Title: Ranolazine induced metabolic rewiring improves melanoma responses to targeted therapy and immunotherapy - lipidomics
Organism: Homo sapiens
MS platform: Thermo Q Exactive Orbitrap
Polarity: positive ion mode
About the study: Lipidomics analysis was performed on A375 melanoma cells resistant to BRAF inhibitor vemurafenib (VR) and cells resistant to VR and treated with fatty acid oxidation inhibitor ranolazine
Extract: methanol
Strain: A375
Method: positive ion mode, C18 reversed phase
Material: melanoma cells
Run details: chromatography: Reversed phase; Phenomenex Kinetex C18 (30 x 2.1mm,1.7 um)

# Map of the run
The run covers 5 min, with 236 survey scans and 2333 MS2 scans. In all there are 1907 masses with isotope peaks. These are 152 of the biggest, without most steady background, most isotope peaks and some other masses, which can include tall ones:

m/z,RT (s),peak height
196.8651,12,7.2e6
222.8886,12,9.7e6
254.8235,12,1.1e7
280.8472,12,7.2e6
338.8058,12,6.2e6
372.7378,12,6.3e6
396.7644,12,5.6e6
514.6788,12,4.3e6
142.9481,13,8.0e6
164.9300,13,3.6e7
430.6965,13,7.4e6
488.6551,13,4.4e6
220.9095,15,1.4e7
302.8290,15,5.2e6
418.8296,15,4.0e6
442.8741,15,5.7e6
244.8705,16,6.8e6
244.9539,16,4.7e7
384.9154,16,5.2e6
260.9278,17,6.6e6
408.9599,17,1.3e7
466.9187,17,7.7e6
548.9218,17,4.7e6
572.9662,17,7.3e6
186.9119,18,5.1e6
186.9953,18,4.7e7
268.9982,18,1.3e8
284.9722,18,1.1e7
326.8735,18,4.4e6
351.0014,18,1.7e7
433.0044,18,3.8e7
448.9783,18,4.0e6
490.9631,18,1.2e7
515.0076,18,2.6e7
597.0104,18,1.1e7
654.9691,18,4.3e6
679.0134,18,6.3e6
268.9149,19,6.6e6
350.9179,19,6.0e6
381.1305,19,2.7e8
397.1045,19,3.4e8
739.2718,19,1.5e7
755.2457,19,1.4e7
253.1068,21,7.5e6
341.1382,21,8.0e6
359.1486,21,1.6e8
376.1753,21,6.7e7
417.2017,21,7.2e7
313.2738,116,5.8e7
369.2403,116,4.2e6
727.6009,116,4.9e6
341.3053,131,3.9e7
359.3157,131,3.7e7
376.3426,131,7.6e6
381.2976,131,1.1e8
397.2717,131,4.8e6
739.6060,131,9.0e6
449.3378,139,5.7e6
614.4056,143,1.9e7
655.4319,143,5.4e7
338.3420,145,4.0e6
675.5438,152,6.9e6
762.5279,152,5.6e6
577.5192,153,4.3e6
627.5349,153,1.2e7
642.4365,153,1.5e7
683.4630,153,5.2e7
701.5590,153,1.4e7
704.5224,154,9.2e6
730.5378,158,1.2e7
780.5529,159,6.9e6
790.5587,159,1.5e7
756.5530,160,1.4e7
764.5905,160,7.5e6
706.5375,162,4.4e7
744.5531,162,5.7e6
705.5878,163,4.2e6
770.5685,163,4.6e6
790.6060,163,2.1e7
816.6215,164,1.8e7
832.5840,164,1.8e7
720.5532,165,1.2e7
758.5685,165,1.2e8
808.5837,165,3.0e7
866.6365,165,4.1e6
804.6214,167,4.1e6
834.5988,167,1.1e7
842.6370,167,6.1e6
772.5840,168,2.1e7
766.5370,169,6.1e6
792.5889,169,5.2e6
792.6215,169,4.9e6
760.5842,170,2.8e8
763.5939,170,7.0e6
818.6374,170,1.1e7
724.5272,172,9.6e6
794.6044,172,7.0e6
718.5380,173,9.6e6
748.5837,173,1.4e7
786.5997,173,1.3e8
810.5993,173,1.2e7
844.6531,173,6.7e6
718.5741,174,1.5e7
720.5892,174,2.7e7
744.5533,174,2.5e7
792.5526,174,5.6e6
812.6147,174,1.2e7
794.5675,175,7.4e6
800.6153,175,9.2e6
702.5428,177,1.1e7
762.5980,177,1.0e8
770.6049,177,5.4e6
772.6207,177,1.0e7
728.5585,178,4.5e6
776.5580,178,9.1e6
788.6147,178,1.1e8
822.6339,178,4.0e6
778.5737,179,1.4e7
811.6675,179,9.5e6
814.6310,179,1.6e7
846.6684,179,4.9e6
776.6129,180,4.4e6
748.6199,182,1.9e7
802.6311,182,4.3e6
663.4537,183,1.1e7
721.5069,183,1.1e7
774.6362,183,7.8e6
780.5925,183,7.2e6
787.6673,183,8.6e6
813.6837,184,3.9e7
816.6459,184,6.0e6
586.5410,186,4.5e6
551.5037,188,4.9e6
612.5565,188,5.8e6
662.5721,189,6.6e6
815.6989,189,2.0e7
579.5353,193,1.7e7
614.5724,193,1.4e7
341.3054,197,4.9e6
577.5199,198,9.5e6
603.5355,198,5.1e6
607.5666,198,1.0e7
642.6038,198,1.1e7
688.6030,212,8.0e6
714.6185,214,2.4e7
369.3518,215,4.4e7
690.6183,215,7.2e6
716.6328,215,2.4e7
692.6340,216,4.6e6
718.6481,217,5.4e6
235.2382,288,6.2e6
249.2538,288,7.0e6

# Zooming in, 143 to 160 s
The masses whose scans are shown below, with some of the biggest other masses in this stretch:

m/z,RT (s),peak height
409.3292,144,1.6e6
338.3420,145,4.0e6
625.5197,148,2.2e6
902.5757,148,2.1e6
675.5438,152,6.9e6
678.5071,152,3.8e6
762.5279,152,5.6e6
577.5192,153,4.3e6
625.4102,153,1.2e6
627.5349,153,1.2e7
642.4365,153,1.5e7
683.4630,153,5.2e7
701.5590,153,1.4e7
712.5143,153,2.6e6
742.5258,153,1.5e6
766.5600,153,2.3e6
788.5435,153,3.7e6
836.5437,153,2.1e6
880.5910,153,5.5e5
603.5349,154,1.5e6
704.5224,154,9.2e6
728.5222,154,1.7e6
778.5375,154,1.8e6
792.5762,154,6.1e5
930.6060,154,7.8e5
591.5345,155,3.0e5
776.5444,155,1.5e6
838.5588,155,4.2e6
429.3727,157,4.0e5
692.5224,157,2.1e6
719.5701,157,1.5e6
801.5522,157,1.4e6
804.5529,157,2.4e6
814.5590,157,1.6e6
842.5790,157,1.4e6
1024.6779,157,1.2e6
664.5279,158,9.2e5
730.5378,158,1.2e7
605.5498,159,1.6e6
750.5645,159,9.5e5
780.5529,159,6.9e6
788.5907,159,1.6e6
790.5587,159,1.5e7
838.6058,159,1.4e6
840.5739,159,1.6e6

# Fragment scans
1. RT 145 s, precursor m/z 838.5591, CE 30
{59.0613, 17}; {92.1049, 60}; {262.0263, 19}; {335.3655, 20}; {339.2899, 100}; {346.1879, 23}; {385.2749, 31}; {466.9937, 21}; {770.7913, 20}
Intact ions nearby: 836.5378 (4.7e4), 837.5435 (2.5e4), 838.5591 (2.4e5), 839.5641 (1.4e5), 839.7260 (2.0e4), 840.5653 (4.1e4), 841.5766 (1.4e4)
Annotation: Ion formula probably C46H81NO10P+.

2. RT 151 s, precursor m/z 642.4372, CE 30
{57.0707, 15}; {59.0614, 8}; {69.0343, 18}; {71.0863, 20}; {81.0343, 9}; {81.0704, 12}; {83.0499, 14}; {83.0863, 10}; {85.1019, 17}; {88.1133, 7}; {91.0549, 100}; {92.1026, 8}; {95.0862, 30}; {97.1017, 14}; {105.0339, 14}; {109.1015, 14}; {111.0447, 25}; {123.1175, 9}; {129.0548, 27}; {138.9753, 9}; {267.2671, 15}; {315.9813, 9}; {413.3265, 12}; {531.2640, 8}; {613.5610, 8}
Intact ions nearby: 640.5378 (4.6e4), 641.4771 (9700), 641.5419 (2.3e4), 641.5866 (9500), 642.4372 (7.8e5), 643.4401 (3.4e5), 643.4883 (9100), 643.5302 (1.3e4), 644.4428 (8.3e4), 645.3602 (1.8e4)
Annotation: Ion C38H60NO7+, likely [M+NH4]+ of C38H56O7; structure open. (p = 0.89).
Fragment ions: m/z 129.0548 C6H9O3+; m/z 123.1175 C9H15+; m/z 111.0447 C6H7O2+; m/z 109.1015 C8H13+; m/z 105.0339 C7H5O+; m/z 97.1017 C7H13+; m/z 95.0862 C7H11+; m/z 91.0549 C7H7+; m/z 85.1019 C6H13+; m/z 83.0863 C6H11+; m/z 83.0499 C5H7O+; m/z 81.0704 C6H9+; m/z 81.0343 C5H5O+; m/z 71.0863 C5H11+; m/z 69.0343 C4H5O+; m/z 57.0707 C4H9+

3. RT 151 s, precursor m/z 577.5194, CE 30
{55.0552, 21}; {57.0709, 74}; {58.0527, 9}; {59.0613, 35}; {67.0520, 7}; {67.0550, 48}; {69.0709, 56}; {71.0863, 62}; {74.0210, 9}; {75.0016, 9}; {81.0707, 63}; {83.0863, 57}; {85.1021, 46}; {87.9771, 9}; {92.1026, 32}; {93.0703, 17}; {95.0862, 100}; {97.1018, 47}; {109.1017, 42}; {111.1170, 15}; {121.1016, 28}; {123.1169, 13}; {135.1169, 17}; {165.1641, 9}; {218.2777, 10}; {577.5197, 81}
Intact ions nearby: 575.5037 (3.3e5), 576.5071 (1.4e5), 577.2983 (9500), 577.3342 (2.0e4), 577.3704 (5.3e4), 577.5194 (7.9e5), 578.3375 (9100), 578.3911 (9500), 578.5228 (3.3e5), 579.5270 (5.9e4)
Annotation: Ion formula probably C37H69O4+.
Fragment ions: m/z 577.5197 C37H69O4+ (precursor); m/z 165.1641 C12H21+; m/z 135.1169 C10H15+; m/z 123.1169 C9H15+; m/z 121.1016 C9H13+; m/z 111.1170 C8H15+; m/z 109.1017 C8H13+; m/z 97.1018 C7H13+; m/z 95.0862 C7H11+; m/z 93.0703 C7H9+; m/z 85.1021 C6H13+; m/z 83.0863 C6H11+; m/z 81.0707 C6H9+; m/z 71.0863 C5H11+; m/z 69.0709 C5H9+; m/z 67.0550 C5H7+; m/z 57.0709 C4H9+; m/z 55.0552 C4H7+

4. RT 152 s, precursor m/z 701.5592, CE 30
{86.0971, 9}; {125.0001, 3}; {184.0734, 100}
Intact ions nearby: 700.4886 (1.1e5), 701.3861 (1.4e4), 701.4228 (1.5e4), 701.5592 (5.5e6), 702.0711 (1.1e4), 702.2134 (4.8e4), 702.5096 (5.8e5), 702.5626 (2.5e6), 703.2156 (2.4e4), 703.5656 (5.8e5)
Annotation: Level 3: SM 34:2;O2 | C39H77N2O6P | [M+H]+.
Fragment ions: m/z 184.0734 C5H15NO4P+; m/z 86.0971 C5H12N+

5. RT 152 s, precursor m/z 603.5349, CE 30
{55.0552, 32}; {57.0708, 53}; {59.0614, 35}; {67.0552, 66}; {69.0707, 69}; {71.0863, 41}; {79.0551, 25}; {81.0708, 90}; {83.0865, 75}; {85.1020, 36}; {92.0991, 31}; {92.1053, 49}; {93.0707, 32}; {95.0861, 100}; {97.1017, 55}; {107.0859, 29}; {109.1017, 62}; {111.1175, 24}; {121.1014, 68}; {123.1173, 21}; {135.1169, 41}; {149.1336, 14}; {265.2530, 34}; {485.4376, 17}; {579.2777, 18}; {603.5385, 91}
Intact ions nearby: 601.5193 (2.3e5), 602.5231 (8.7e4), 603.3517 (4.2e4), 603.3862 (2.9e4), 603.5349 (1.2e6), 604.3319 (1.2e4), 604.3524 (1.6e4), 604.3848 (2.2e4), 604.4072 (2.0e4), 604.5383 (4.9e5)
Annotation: Ion C39H71O4+, likely [M+H-H2O]+ of C39H72O5; structure open. (p = 0.93). Class: Glycerolipids.
Fragment ions: m/z 603.5385 C39H71O4+ (precursor); m/z 485.4376 C33H57O2+ (loss of C6H14O2); m/z 149.1336 C11H17+; m/z 135.1169 C10H15+; m/z 123.1173 C9H15+; m/z 121.1014 C9H13+; m/z 111.1175 C8H15+; m/z 109.1017 C8H13+; m/z 107.0859 C8H11+; m/z 97.1017 C7H13+; m/z 95.0861 C7H11+; m/z 93.0707 C7H9+; m/z 85.1020 C6H13+; m/z 83.0865 C6H11+; m/z 81.0708 C6H9+; m/z 79.0551 C6H7+; m/z 71.0863 C5H11+; m/z 69.0707 C5H9+; m/z 67.0552 C5H7+; m/z 57.0708 C4H9+; m/z 55.0552 C4H7+

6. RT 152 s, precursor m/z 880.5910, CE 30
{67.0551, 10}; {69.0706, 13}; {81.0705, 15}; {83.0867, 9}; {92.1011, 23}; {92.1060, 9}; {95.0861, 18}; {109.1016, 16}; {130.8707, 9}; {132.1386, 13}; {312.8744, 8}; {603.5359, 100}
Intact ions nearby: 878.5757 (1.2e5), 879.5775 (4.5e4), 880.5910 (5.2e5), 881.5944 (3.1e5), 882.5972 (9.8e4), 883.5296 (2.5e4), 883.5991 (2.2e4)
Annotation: Ion formula C45H87NO13P+; adduct and structure open. (p = 0.97). Class: Glycerophospholipids.
Fragment ions: m/z 603.5359 C39H71O4+; m/z 109.1016 C8H13+; m/z 95.0861 C7H11+; m/z 83.0867 C6H11+; m/z 81.0705 C6H9+; m/z 69.0706 C5H9+; m/z 67.0551 C5H7+

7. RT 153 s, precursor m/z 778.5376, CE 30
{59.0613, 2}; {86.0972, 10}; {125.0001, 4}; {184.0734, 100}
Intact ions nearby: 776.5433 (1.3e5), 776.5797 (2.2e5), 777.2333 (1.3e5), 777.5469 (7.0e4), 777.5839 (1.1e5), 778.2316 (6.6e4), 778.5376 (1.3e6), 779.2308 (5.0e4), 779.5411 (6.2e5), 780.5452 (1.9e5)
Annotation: PC 36:6, C44H76NO8P, [M+H]+; phosphatidylcholine by its class-specific fragments.
Fragment ions: m/z 184.0734 C5H15NO4P+; m/z 86.0972 C5H12N+

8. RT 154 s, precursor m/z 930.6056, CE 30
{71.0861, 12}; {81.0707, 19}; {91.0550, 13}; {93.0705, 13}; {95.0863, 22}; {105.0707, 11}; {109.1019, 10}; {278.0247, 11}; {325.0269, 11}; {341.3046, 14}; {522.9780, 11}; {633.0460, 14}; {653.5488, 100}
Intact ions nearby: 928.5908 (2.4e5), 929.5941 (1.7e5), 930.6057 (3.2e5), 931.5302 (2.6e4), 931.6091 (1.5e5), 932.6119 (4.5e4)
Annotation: Ion formula C49H89NO13P+; adduct and structure open.

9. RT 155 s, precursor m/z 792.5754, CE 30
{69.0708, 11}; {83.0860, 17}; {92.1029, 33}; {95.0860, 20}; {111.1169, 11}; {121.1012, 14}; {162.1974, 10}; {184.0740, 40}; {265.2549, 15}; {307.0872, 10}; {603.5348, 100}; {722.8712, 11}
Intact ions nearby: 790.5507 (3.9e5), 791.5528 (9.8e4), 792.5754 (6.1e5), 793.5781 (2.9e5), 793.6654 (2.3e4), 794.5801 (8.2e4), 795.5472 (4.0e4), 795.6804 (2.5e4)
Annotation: Ion formula C42H83NO10P+; adduct and structure open.

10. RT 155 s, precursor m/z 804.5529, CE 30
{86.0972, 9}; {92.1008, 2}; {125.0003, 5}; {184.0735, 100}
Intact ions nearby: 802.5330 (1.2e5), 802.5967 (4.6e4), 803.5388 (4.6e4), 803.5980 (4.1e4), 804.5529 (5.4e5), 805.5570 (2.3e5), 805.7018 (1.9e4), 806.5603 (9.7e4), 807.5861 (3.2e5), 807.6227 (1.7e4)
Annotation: Level 3: PC 38:7 | C46H78NO8P | [M+H]+. Sum composition; the individual chains are not resolved.
Fragment ions: m/z 184.0735 C5H15NO4P+; m/z 125.0003 C2H6O4P+; m/z 86.0972 C5H12N+

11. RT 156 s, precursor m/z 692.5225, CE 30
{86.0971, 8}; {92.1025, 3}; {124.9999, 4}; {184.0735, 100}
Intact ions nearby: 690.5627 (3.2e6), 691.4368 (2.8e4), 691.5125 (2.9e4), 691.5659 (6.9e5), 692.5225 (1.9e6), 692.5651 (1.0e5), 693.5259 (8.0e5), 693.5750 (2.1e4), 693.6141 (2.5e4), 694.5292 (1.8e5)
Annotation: Lipid: PC 29:0 (C37H74NO8P, [M+H]+).
Fragment ions: m/z 184.0735 C5H15NO4P+; m/z 86.0971 C5H12N+

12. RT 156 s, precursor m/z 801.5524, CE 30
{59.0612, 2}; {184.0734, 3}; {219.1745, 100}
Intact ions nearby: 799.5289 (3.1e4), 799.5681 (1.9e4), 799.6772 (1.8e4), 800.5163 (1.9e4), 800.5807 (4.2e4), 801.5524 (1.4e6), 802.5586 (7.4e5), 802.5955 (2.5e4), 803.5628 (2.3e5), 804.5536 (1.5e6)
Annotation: Likely Irganox 3114, CC(C)(C)c1cc(Cn2c(=O)n(Cc3cc(C(C)(C)C)c(O)c(C(C)(C)C)c3)c(=O)n(Cc3cc(C(C)(C)C)c(O)c(C(C)(C)C)c3)c2=O)cc(C(C)(C)C)c1O (C48H69N3O6, [M+NH4]+). A better scan would help confirm this. (p = 0.76).
Fragment ions: m/z 219.1745 C13H21N3+•
Possible structures for C48H69N3O6 [M+NH4]+ (probability): Irganox 3114, CC(C)(C)c1cc(Cn2c(=O)n(Cc3cc(C(C)(C)C)c(O)c(C(C)(C)C)c3)c(=O)n(Cc3cc(C(C)(C)C)c(O)c(C(C)(C)C)c3)c2=O)cc(C(C)(C)C)c1O: 0.76; not listed: 0.24

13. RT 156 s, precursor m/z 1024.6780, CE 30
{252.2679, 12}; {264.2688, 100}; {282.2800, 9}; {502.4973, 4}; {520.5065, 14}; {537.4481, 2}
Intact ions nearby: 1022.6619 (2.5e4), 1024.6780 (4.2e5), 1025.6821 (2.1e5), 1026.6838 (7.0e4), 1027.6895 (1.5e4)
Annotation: Ion formula C52H98NO18+; adduct and structure open. A better scan would help confirm this.

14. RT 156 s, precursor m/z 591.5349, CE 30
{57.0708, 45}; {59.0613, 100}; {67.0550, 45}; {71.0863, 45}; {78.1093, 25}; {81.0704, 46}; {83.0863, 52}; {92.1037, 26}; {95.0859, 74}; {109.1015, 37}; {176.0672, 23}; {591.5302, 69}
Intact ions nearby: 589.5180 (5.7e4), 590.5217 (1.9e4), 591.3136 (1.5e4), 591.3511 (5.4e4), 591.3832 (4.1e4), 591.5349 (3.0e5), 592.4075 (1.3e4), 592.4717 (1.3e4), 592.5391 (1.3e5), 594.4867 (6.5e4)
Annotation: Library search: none. No confident formula. Small ions: 109.1015 C8H13+, 95.0859 C7H11+, 83.0863 C6H11+, 81.0704 C6H9+, 71.0863 C5H11+, 67.0550 C5H7+, 59.0613 C2H7N2+, 57.0708 C4H9+.

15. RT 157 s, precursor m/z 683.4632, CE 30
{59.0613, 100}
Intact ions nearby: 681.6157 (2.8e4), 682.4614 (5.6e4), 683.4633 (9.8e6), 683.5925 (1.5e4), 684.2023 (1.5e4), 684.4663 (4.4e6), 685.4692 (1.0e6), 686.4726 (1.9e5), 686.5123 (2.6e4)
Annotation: Ion formula probably C40H63N2O7+. This ion alone may not settle the call. (p = 0.76).
Fragment ions: m/z 59.0613 C2H7N2+

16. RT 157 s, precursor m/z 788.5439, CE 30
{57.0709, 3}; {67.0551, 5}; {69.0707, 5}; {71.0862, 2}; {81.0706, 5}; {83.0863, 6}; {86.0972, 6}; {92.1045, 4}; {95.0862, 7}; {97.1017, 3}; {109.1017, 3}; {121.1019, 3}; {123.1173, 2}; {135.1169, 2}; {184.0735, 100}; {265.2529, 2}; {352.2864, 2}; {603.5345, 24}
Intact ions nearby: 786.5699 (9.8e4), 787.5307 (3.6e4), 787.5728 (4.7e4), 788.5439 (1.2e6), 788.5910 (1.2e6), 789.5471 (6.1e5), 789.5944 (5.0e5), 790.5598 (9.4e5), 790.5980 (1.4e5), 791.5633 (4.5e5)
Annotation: Ion formula probably C40H80NNaO10P+. This ion alone may not settle the call. (p = 0.87).
Fragment ions: m/z 603.5345 C37H72NaO4+ (loss of C3H8NO6P); m/z 95.0862 C7H11+; m/z 86.0972 C5H12N+; m/z 83.0863 C6H11+; m/z 81.0706 C6H9+; m/z 69.0707 C5H9+; m/z 67.0551 C5H7+

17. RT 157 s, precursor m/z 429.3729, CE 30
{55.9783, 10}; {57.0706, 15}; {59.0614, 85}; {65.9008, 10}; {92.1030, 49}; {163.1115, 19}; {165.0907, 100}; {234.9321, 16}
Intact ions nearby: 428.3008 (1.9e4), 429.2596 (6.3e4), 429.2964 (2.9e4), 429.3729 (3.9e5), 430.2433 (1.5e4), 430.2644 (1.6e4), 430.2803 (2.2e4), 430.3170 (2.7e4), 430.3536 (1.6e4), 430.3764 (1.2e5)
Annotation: Ion formula probably C29H49O2+. A better scan would help confirm this. Some main peaks are unassigned, so the spectrum may be mixed.

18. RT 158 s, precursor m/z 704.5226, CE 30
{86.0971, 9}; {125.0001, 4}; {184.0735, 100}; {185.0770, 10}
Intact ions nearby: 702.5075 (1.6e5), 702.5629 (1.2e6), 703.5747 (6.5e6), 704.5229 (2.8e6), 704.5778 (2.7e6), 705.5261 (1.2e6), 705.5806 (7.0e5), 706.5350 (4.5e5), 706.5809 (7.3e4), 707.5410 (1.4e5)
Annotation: Fragments are those of a phosphatidylcholine. Mass fits PC 30:1, C38H74NO8P, as [M+H]+.
Fragment ions: m/z 184.0735 C5H15NO4P+; m/z 125.0001 C2H6O4P+; m/z 86.0971 C5H12N+

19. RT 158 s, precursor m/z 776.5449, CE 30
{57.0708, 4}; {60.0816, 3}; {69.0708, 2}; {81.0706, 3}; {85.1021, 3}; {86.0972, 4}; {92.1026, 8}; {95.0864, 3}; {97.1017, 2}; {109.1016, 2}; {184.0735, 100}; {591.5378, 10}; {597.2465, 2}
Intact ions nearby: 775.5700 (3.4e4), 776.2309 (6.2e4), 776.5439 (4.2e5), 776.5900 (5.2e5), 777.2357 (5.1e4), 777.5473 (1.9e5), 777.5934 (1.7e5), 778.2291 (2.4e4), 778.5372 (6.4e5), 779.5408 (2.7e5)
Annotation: Ion C41H79NO10P+, likely [M+H]+ of C41H78NO10P; structure open. (p = 0.95). Class: Glycerophospholipids.
Fragment ions: m/z 591.5378 C38H71O4+ (loss of C3H8NO6P); m/z 184.0735 C5H15NO4P+; m/z 86.0972 C5H12N+

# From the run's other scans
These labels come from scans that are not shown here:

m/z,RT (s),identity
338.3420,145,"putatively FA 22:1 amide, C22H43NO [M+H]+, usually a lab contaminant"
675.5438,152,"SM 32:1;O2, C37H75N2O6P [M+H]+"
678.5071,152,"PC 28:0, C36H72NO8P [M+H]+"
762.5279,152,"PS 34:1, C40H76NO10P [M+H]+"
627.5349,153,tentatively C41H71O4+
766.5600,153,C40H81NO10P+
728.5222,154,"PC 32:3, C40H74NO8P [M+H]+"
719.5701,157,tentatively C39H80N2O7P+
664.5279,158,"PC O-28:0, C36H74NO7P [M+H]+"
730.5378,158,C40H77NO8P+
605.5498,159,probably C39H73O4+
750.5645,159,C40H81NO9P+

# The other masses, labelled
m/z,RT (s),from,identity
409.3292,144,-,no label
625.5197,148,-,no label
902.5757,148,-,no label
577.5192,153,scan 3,tentatively C37H69O4+
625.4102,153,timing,probably [M+H]+ of the molecule that gives 642.4365 (C38H56O7)
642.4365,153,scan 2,probably C38H56O7 [M+NH4]+
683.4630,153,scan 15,tentatively C40H63N2O7+
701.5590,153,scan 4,"SM 34:2;O2, C39H77N2O6P [M+H]+"
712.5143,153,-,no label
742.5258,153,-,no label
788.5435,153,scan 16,tentatively C40H80NNaO10P+
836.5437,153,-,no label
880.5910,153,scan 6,C45H87NO13P+
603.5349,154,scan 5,probably C39H72O5 [M+H-H2O]+
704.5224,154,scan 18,"PC 30:1, C38H74NO8P [M+H]+"
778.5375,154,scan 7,"PC 36:6, C44H76NO8P [M+H]+"
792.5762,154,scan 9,probably C42H83NO10P+
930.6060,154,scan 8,probably C49H89NO13P+
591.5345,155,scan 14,no label
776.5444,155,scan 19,probably C41H78NO10P [M+H]+
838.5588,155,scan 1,tentatively C46H81NO10P+
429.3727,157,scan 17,tentatively C29H49O2+ (the spectrum may be mixed)
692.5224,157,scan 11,"PC 29:0, C37H74NO8P [M+H]+"
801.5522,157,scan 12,"likely Irganox 3114, C48H69N3O6 [M+NH4]+, usually a lab contaminant"
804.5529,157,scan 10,"PC 38:7, C46H78NO8P [M+H]+"
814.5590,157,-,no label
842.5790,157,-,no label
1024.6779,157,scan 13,probably C52H98NO18+
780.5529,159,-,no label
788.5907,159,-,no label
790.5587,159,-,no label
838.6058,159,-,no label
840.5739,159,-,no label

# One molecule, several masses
- At 153 s, 2 masses probably come from one molecule, C38H56O7: 642.4365 [M+NH4]+ and 625.4102 [M+H]+.